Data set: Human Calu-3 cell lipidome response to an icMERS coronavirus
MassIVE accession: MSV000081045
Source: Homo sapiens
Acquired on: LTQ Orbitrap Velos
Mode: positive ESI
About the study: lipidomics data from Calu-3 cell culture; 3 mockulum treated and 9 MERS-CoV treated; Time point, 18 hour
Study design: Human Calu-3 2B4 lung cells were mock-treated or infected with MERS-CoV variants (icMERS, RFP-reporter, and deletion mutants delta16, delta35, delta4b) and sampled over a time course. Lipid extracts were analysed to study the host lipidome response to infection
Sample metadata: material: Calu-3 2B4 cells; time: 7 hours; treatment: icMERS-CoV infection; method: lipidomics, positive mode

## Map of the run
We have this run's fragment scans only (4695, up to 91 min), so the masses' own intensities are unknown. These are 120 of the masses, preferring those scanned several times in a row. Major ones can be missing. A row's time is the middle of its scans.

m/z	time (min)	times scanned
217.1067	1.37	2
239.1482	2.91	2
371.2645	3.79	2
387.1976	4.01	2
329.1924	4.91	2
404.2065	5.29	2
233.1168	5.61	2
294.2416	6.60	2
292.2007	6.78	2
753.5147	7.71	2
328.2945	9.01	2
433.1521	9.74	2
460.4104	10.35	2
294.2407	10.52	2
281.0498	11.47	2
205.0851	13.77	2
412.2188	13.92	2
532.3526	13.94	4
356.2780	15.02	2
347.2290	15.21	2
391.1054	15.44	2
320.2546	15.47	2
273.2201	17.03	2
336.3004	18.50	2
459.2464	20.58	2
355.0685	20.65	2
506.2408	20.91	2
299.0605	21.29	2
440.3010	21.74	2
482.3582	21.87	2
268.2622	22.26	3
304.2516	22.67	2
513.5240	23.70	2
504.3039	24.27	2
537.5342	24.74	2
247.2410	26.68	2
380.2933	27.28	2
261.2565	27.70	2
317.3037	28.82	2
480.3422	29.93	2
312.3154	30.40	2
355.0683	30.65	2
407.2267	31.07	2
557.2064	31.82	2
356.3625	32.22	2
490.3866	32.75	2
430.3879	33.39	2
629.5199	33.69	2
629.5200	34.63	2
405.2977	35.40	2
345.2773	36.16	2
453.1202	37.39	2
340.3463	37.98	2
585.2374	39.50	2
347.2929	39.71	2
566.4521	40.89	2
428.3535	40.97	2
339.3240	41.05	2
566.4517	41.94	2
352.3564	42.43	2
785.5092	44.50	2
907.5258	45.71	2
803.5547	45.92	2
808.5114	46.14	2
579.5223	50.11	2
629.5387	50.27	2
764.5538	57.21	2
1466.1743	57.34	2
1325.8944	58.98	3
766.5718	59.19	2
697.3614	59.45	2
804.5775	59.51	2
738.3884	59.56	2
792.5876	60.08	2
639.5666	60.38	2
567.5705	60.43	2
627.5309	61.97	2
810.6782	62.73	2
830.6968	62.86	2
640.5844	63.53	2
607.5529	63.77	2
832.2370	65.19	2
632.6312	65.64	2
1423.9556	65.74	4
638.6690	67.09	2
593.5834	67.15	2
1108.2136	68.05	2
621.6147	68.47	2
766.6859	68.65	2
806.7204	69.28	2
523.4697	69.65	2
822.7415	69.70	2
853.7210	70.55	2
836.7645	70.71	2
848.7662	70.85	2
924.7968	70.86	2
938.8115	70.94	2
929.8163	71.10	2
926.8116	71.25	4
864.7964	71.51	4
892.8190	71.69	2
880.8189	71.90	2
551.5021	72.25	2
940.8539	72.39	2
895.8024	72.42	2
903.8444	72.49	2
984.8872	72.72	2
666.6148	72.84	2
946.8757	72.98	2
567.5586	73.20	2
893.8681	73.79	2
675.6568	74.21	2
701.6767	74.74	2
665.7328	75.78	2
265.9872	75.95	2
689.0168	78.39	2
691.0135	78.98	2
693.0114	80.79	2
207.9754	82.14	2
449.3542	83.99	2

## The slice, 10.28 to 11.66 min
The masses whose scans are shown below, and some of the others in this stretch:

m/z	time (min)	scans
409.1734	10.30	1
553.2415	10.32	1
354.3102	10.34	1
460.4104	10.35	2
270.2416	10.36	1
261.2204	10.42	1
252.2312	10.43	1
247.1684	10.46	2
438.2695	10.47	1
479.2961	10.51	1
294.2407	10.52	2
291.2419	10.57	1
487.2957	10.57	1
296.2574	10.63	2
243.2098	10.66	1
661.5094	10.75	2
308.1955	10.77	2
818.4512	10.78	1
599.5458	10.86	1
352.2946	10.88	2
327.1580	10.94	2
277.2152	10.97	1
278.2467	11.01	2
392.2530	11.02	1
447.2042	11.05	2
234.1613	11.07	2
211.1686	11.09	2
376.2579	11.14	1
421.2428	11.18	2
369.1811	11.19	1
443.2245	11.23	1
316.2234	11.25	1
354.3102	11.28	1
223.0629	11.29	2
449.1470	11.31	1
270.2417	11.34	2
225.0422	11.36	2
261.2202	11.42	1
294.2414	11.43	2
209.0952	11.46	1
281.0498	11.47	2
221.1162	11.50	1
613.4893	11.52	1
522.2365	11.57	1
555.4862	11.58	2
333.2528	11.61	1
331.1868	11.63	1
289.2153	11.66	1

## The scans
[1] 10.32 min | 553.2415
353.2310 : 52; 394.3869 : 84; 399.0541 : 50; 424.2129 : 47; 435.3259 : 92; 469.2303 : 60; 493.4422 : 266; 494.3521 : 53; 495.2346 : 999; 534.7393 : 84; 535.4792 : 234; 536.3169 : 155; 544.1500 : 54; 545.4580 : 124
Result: Unassigned.

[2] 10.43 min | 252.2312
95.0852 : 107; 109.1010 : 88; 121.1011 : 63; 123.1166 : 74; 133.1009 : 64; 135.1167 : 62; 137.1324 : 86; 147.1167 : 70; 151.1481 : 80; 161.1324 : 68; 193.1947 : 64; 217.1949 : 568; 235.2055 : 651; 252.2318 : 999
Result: Composition C16H30NO+; not identified further. Estimated probability 0.98. Likely class: Fatty Acyls.
Peak assignments:
- m/z 252.2318 C16H30NO+ precursor
- m/z 235.2055 C16H27O+ loss of NH3
- m/z 217.1949 C16H25+ loss of H2O + NH3
- m/z 193.1947 C14H25+ loss of C2H5NO
- m/z 151.1481 C11H19+ loss of C5H11NO
- m/z 137.1324 C10H17+ loss of C6H13NO
- m/z 135.1167 C10H15+ loss of C6H15NO
- m/z 133.1009 C10H13+
- m/z 123.1166 C9H15+ loss of C7H15NO
- m/z 121.1011 C9H13+ loss of C7H17NO
- m/z 109.1010 C8H13+ loss of C8H17NO
- m/z 95.0852 C7H11+ loss of C9H19NO

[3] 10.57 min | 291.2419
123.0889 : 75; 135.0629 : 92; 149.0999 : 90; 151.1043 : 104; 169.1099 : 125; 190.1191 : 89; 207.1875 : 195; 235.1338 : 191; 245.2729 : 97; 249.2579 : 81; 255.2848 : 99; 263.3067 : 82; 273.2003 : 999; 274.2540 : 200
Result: Best ion formula, uncertain: C18H31N2O+. This scan alone may not settle the call. Some main peaks are unassigned, so the spectrum may be mixed.

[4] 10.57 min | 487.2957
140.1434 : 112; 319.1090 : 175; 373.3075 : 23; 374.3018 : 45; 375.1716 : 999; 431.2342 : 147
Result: Tentatively CC(C)(C)c1cc2c(c(C(C)(C)C)c1)OP(=O)(O)Oc1c(cc(C(C)(C)C)cc1C(C)(C)C)C2 (C29H43O4P, [M+H]+). Estimated probability 0.51. Likely class: Organic phosphoric acids and derivatives.
Peak assignments:
- m/z 431.2342 C25H36O4P+ loss of C4H8
- m/z 375.1716 C21H28O4P+ loss of C8H16
- m/z 319.1090 C17H20O4P+ loss of C12H24
Chance of each structure for C29H43O4P [M+H]+:
- CC(C)(C)c1cc2c(c(C(C)(C)C)c1)OP(=O)(O)Oc1c(cc(C(C)(C)C)cc1C(C)(C)C)C2, p=0.51
- CC(C)(C)c1ccc2c(C(C)(C)C)c1Cc1c(C(C)(C)C)ccc(c1C(C)(C)C)OP(=O)(O)O2, p=0.04
- COP1(=O)Oc2c(cc(C(C)(C)C)cc2C(C)(C)C)-c2cc(C(C)(C)C)cc(C(C)(C)C)c2O1, p=0.04
- CC(C)(C)c1cc2c(c(C(C)(C)C)c1)Cc1c(cc(C(C)(C)C)cc1C(C)(C)C)OP(=O)(O)O2, p=0.04
- not listed, p=0.37

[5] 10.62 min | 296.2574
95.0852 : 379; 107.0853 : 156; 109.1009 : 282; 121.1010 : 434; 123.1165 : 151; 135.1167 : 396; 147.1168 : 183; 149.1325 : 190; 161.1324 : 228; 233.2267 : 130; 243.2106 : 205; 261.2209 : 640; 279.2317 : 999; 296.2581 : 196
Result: Composition C18H34NO2+; not identified further. Estimated probability 0.99.
Peak assignments:
- m/z 296.2581 C18H34NO2+ precursor
- m/z 279.2317 C18H31O2+ loss of NH3
- m/z 261.2209 C18H29O+ loss of H2O + NH3
- m/z 243.2106 C18H27+ loss of 2 H2O + NH3
- m/z 233.2267 C17H29+ loss of CH5NO2
- m/z 161.1324 C12H17+
- m/z 149.1325 C11H17+ loss of C7H17NO2
- m/z 147.1168 C11H15+
- m/z 135.1167 C10H15+ loss of C8H19NO2
- m/z 123.1165 C9H15+ loss of C9H19NO2
- m/z 121.1010 C9H13+ loss of C9H21NO2
- m/z 109.1009 C8H13+ loss of C10H21NO2
- m/z 107.0853 C8H11+ loss of C10H23NO2
- m/z 95.0852 C7H11+

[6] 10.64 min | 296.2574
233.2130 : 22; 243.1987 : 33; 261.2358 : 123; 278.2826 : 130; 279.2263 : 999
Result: Best ion formula, uncertain: C18H34NO2+. Some main peaks are unassigned, so the spectrum may be mixed.

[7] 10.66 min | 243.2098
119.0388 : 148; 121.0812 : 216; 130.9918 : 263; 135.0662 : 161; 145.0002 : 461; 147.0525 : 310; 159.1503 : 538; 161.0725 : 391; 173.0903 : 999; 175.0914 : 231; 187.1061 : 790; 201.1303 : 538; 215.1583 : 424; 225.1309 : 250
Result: Composition C18H27+; not identified further. This scan alone may not settle the call. Some main peaks are unassigned, so the spectrum may be mixed.

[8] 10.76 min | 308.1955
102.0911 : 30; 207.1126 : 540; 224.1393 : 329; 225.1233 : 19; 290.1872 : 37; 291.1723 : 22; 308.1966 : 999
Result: Likely formula C16H25N3O3 ([M+H]+, ion C16H26N3O3+). Estimated probability 0.98.
Peak assignments:
- m/z 308.1966 C16H26N3O3+ precursor
- m/z 290.1872 C16H24N3O2+ loss of H2O
- m/z 224.1393 C11H18N3O2+ loss of C5H8O
- m/z 207.1126 C11H15N2O2+ loss of C5H11NO
- m/z 102.0911 C5H12NO+

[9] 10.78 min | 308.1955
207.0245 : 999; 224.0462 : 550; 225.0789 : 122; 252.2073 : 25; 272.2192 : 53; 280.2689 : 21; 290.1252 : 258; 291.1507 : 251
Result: Composition C16H26N3O3+; not identified further. This scan alone may not settle the call. Some main peaks are unassigned, so the spectrum may be mixed.

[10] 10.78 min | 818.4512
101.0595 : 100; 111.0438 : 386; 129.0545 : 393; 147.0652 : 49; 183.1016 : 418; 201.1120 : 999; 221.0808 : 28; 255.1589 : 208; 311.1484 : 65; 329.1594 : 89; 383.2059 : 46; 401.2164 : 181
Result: Tentatively O=C1CCCCC(=O)OCCCCOC(=O)CCCCC(=O)OCCCCOC(=O)CCCCC(=O)OCCCCOC(=O)CCCCC(=O)OCCCCO1 (C40H64O16, [M+NH4]+). Estimated probability 0.61.
Peak assignments:
- m/z 401.2164 C20H33O8+
- m/z 383.2059 C20H31O7+
- m/z 329.1594 C16H25O7+
- m/z 311.1484 C16H23O6+
- m/z 255.1589 C14H23O4+
- m/z 201.1120 C10H17O4+
- m/z 183.1016 C10H15O3+
- m/z 147.0652 C6H11O4+
- m/z 129.0545 C6H9O3+
- m/z 111.0438 C6H7O2+
- m/z 101.0595 C5H9O2+
Chance of each structure for C40H64O16 [M+NH4]+:
- O=C1CCCCC(=O)OCCCCOC(=O)CCCCC(=O)OCCCCOC(=O)CCCCC(=O)OCCCCOC(=O)CCCCC(=O)OCCCCO1, p=0.61
- not listed, p=0.39

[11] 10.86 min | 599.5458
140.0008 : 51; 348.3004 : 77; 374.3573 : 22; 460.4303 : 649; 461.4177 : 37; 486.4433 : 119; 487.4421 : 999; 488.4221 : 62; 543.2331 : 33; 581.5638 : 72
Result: Composition C35H67N8+; not identified further. This scan alone may not settle the call. Some main peaks are unassigned, so the spectrum may be mixed.

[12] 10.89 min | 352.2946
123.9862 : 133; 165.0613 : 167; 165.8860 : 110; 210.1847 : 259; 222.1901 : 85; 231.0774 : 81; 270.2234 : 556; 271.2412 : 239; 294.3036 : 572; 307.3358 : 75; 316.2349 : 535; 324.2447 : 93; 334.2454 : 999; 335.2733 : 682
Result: Best ion formula, uncertain: C20H38N3O2+. This scan alone may not settle the call.

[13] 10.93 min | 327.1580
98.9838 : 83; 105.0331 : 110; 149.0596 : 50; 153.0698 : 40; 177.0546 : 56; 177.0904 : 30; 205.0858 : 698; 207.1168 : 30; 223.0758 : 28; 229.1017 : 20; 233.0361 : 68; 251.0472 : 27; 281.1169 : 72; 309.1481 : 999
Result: Composition C20H23O4+; not identified further. Estimated probability 1.00.
Peak assignments:
- m/z 309.1481 C20H21O3+ loss of H2O
- m/z 281.1169 C18H17O3+ loss of C2H6O
- m/z 205.0858 C12H13O3+ loss of C8H10O
- m/z 177.0546 C10H9O3+ loss of C10H14O
- m/z 149.0596 C9H9O2+ loss of C11H14O2
- m/z 105.0331 C7H5O+

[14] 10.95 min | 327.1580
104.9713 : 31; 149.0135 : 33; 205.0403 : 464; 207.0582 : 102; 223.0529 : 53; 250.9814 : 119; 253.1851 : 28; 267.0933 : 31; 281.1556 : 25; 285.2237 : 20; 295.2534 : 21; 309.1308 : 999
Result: Composition C20H23O4+; not identified further. This scan alone may not settle the call. Some main peaks are unassigned, so the spectrum may be mixed.

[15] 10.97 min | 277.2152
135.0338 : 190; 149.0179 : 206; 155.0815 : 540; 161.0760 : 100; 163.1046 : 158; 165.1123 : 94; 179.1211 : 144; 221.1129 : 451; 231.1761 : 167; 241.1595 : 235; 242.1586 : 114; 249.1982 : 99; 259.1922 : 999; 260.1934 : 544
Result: Best ion formula, uncertain: C18H29O2+. This scan alone may not settle the call. Some main peaks are unassigned, so the spectrum may be mixed.

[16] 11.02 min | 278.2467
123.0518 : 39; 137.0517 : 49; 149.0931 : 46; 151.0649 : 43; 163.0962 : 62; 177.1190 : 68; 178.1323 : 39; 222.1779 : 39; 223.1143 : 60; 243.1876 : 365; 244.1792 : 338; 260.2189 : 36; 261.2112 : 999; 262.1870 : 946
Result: Composition C18H32NO+; not identified further. This scan alone may not settle the call. Some main peaks are unassigned, so the spectrum may be mixed.

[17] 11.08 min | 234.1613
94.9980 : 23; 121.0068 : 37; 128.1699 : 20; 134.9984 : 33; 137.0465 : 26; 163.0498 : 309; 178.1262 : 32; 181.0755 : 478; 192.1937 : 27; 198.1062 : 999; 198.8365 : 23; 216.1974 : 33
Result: Best ion formula, uncertain: C12H25ClNO+. This scan alone may not settle the call. Some main peaks are unassigned, so the spectrum may be mixed.

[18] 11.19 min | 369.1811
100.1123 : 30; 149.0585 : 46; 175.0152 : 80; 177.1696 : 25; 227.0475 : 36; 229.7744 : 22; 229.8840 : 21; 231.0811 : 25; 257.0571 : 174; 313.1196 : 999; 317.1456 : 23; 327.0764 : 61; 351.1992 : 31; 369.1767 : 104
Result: Losses from the precursor: C4H8 to 313.1196. Tentative formulas, best first: C19H30O5P+ 0.42.

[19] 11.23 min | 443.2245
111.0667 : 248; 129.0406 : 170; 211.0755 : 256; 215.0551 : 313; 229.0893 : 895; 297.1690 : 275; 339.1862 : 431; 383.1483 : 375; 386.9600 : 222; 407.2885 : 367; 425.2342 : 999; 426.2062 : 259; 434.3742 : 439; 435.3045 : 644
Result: Losses from the precursor: C6H10O4 to 297.1690. By mass alone: 111.0667 C4H7N4+.

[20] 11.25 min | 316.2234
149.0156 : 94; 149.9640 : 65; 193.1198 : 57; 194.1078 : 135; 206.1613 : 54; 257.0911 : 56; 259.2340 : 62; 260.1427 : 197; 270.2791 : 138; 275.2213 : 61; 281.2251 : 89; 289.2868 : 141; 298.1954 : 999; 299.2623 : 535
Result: Composition C18H31NNaO2+; not identified further. Another ion of the same compound would help confirm this.

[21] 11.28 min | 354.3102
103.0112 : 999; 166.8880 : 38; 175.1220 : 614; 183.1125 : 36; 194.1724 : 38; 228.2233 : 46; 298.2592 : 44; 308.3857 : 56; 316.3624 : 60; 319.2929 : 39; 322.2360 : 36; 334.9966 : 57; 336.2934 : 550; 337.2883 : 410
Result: Likely siloxane background ion. This scan alone may not settle the call. Estimated probability 0.93.

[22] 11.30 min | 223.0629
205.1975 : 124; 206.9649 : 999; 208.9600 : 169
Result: Likely siloxane background ion. This scan alone may not settle the call. Estimated probability 0.93.

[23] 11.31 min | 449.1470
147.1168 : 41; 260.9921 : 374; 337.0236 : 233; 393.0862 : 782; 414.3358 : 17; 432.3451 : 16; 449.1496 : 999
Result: Losses from the precursor: C4H8 to 393.0862. Tentative formulas, best first: C20H25N4O6S+ 0.61; C19H31O8P2+ 0.31. If right, neutral C20H24N4O6S, [M+H]+. Under C20H25N4O6S+: peaks explained: 393.0862 C16H17N4O6S+, 337.0236 C12H9N4O6S+, 260.9921 C6H5N4O6S+, 147.1168 C11H15+.

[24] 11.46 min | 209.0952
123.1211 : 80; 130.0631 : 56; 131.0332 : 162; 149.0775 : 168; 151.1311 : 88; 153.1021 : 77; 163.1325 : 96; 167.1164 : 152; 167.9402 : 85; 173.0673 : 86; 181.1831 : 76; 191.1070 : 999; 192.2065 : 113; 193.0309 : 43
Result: Best ion formula, uncertain: C15H13O+. This scan alone may not settle the call. Some main peaks are unassigned, so the spectrum may be mixed.

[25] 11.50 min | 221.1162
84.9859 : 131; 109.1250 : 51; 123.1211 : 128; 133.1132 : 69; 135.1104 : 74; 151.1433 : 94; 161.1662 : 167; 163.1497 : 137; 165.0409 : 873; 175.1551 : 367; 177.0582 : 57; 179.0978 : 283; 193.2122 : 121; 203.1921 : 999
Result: Composition C13H17O3+; not identified further. This scan alone may not settle the call. Some main peaks are unassigned, so the spectrum may be mixed.

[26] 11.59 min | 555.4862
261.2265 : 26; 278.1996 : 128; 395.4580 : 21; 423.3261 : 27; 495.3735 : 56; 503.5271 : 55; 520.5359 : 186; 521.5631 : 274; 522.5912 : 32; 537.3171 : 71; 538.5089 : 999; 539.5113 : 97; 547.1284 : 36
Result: Best ion formula, uncertain: C36H63N2O2+. This scan alone may not settle the call. Some main peaks are unassigned, so the spectrum may be mixed.

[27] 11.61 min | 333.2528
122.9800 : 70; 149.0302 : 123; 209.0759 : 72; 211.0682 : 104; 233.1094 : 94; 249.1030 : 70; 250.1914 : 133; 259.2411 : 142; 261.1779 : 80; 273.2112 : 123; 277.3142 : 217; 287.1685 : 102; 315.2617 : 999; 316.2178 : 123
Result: Best ion formula, uncertain: C20H33N2O2+. This scan alone may not settle the call.

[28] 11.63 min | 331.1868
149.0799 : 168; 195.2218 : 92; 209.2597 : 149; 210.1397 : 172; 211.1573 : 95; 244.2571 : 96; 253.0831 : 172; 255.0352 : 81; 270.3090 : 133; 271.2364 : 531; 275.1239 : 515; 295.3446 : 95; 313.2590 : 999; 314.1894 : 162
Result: Best ion formula, uncertain: C18H28NaO4+. This scan alone may not settle the call. Some main peaks are unassigned, so the spectrum may be mixed.

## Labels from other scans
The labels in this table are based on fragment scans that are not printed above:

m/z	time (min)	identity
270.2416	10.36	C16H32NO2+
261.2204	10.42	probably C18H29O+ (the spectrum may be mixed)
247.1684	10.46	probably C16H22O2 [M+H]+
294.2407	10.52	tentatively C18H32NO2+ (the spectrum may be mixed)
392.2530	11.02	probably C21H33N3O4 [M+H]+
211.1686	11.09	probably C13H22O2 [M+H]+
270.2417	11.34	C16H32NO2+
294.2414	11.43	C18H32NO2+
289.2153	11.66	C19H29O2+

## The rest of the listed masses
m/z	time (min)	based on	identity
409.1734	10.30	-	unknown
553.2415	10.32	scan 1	unknown
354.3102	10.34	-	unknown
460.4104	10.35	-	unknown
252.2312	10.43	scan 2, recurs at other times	C16H30NO+ (perhaps background, or a peak's tail)
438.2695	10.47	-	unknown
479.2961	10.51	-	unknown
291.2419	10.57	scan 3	tentatively C18H31N2O+ (the spectrum may be mixed)
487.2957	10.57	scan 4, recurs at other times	tentatively CC(C)(C)c1cc2c(c(C(C)(C)C)c1)OP(=O)(O)Oc1c(cc(C(C)(C)C)cc1C(C)(C)C)C2, C29H43O4P [M+H]+, usually a lab contaminant (perhaps background, or a peak's tail)
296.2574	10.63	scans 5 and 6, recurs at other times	C18H34NO2+ (perhaps background, or a peak's tail)
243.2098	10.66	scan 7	probably C18H27+ (the spectrum may be mixed)
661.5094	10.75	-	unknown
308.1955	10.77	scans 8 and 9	probably C16H25N3O3 [M+H]+
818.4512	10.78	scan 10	tentatively O=C1CCCCC(=O)OCCCCOC(=O)CCCCC(=O)OCCCCOC(=O)CCCCC(=O)OCCCCOC(=O)CCCCC(=O)OCCCCO1, C40H64O16 [M+NH4]+, usually a lab contaminant
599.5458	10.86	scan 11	probably C35H67N8+ (the spectrum may be mixed)
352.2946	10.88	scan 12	tentatively C20H38N3O2+
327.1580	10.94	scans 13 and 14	C20H23O4+
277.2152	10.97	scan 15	tentatively C18H29O2+ (the spectrum may be mixed)
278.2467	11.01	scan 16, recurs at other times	probably C18H32NO+ (the spectrum may be mixed) (perhaps background, or a peak's tail)
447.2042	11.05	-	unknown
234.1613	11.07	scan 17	tentatively C12H25ClNO+ (the spectrum may be mixed)
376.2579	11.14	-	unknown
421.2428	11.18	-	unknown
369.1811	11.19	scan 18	unknown
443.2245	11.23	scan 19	unknown
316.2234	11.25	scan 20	probably C18H31NNaO2+
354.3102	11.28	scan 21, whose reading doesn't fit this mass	unknown
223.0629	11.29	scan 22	probably a siloxane background ion
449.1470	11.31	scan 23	unknown
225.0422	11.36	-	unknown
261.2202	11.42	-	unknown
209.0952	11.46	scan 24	tentatively C15H13O+ (the spectrum may be mixed)
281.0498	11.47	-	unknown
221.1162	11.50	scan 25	probably C13H17O3+ (the spectrum may be mixed)
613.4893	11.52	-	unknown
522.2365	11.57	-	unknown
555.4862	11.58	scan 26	tentatively C36H63N2O2+ (the spectrum may be mixed)
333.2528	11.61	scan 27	tentatively C20H33N2O2+
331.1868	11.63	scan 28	tentatively C18H28NaO4+ (the spectrum may be mixed)